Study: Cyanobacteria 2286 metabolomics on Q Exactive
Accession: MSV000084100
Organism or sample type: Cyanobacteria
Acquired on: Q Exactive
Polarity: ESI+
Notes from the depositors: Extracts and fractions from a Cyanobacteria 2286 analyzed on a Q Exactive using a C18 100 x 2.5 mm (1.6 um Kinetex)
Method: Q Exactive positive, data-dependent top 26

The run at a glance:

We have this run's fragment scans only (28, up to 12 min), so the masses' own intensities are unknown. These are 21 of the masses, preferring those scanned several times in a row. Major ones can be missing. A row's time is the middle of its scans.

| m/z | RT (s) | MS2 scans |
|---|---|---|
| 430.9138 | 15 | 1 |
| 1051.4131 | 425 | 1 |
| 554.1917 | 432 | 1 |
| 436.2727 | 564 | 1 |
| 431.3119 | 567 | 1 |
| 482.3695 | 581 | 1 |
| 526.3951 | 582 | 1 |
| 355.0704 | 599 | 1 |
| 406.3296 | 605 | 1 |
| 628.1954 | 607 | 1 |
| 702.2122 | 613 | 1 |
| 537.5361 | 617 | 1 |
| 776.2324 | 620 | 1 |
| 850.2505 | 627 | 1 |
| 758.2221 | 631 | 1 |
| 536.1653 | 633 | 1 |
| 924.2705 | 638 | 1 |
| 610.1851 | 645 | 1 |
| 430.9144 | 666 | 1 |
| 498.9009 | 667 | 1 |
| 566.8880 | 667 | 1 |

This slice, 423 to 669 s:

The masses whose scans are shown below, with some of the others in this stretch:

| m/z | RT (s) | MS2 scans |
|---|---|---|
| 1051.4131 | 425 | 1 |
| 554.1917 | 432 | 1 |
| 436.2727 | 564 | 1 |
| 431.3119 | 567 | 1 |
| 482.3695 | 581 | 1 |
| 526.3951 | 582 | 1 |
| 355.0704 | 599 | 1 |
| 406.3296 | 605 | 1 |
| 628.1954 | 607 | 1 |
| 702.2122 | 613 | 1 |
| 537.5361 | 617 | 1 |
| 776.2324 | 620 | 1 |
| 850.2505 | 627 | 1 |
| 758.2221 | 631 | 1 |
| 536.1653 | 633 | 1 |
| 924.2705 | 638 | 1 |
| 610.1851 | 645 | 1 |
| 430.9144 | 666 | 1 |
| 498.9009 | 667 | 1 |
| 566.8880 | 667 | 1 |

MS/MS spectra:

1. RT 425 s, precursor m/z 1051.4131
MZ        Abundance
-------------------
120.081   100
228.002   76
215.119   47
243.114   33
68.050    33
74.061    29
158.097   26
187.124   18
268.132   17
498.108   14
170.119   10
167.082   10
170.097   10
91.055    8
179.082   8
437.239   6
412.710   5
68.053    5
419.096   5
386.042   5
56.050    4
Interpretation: Small ions: 170.097 C12H12N+, 158.097 C11H12N+, 120.081 C8H10N+, 91.055 C7H7+, 74.061 C3H8NO+, 68.050 C4H6N+. No confident formula. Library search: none.

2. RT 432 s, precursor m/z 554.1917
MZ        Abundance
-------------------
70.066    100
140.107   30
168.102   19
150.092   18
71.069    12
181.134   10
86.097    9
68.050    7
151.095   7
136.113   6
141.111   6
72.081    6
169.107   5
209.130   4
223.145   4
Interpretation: Small ions: 136.113 C9H14N+, 86.097 C5H12N+, 72.081 C4H10N+, 70.066 C4H8N+, 68.050 C4H6N+. No confident formula. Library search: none.

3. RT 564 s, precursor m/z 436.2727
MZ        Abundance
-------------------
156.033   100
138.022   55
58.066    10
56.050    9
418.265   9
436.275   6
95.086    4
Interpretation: Ion formula probably C21H42NO6S+.
Peak formulas, by exact mass: 56.050 C3H6N+ | 58.066 C3H8N+ | 95.086 C7H11+ | 138.022 C3H8NO3S+ | 156.033 C3H10NO4S+ | 418.265 C21H40NO5S+ | 436.275 C21H42NO6S+ (precursor)

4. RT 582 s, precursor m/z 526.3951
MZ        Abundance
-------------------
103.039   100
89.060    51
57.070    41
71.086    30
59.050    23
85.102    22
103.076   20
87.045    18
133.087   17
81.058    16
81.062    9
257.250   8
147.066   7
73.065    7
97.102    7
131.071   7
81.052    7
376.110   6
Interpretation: Tentatively CCCCCCCCCCCCOCCOCCOCCOCCOCCOCCOCC(=O)O or a related isomer (C26H52O9, [M+NH4]+). Class: Carboxylic acids and derivatives.
Peak formulas, by exact mass: 57.070 C4H9+ | 59.050 C3H7O+ | 71.086 C5H11+ | 73.065 C4H9O+ | 85.102 C6H13+ | 87.045 C4H7O2+ | 89.060 C4H9O2+ | 97.102 C7H13+ | 103.039 C4H7O3+ | 103.076 C5H11O2+ | 131.071 C6H11O3+ | 133.087 C6H13O3+ | 147.066 C6H11O4+

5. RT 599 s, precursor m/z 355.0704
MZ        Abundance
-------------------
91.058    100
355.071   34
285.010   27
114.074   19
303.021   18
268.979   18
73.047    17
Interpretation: Reads as siloxane background ion.

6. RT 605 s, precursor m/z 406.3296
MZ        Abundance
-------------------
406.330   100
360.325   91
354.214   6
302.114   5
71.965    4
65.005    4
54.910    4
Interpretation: Ion formula probably C23H45NNaO3+. This scan alone may not settle the call.
Ranked candidates for C23H45NO3 [M+Na]+: 11-(dodecanoylamino)undecanoic acid, CCCCCCCCCCCC(=O)NCCCCCCCCCCC(=O)O: 5% | Serinolamide A, CCCCCCCCCCCCCC=CCCC(=O)N(C)C(CO)COC: 3% | something else: 92%
Peak formulas, by exact mass: 360.325 C22H43NNaO+ | 406.330 C23H45NNaO3+ (precursor)

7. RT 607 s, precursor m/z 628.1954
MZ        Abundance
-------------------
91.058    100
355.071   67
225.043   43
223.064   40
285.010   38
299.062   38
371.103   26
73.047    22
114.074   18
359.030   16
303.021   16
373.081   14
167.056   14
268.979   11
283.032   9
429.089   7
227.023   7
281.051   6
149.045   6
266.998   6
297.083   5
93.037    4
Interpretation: Reads as siloxane background ion.

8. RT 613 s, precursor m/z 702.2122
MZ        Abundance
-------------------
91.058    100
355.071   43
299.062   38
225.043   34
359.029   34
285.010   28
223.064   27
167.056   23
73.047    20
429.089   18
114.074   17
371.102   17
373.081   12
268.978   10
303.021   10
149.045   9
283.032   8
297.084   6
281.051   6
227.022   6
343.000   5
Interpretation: Reads as siloxane background ion.

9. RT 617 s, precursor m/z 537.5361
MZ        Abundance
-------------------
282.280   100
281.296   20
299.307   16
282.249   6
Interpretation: Likely N-[2-(hexadecanoylamino)ethyl]hexadecanamide, CCCCCCCCCCCCCCCC(=O)NCCNC(=O)CCCCCCCCCCCCCCC or a close isomer (C34H68N2O2, [M+H]+). Class: Fatty Acyls.
Peak formulas, by exact mass: 281.296 C18H37N2+ | 282.280 C18H36NO+ | 299.307 C18H39N2O+

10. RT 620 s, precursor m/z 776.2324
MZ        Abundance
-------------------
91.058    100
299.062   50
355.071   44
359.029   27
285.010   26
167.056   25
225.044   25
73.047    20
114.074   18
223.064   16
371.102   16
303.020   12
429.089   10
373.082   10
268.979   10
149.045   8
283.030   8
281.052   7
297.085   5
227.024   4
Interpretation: Reads as siloxane background ion.

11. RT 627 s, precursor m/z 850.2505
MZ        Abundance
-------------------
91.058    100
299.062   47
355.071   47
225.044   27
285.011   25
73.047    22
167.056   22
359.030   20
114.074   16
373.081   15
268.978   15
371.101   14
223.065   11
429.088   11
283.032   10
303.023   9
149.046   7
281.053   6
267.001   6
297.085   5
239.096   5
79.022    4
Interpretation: Reads as siloxane background ion.

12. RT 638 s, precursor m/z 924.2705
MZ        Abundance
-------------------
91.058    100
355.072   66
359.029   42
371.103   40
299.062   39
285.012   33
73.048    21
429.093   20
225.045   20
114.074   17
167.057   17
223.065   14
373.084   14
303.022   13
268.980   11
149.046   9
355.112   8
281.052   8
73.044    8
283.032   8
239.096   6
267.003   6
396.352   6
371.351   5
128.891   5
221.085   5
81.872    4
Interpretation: Reads as siloxane background ion.

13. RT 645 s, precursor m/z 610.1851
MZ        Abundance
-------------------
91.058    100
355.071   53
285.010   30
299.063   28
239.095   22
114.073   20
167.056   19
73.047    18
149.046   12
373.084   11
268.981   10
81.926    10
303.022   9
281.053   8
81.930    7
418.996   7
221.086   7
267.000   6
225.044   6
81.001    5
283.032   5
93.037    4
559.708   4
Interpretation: Reads as siloxane background ion.

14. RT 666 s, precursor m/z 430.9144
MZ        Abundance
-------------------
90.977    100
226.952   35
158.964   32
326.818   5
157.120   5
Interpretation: Reads as salt cluster ion.

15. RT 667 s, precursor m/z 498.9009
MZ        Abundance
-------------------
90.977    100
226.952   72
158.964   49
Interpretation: Reads as salt cluster ion.

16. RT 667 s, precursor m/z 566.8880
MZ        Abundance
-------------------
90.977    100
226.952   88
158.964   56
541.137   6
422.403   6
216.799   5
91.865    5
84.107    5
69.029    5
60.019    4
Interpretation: Reads as salt cluster ion.

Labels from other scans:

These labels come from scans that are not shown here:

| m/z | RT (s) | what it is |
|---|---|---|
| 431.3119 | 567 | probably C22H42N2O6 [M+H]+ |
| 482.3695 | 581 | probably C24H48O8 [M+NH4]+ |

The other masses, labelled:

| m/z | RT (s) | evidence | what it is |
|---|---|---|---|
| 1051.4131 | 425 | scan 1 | unlabelled |
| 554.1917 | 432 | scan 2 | unlabelled |
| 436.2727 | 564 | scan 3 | tentatively C21H42NO6S+ |
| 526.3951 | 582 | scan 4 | tentatively CCCCCCCCCCCCOCCOCCOCCOCCOCCOCCOCC(=O)O or an isomer, C26H52O9 [M+NH4]+, usually a lab contaminant |
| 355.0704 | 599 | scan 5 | probably a siloxane background ion |
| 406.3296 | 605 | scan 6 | tentatively C23H45NNaO3+ |
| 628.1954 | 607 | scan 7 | probably a siloxane background ion |
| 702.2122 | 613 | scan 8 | probably a siloxane background ion |
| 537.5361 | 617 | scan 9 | likely N-[2-(hexadecanoylamino)ethyl]hexadecanamide or an isomer, C34H68N2O2 [M+H]+, usually a lab contaminant |
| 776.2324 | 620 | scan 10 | probably a siloxane background ion |
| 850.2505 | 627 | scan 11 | probably a siloxane background ion |
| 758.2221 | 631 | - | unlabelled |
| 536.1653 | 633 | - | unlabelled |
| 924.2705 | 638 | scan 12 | probably a siloxane background ion |
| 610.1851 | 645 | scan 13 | probably a siloxane background ion |
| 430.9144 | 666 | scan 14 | probably a salt cluster ion |
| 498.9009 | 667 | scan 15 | probably a salt cluster ion |
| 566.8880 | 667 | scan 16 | probably a salt cluster ion |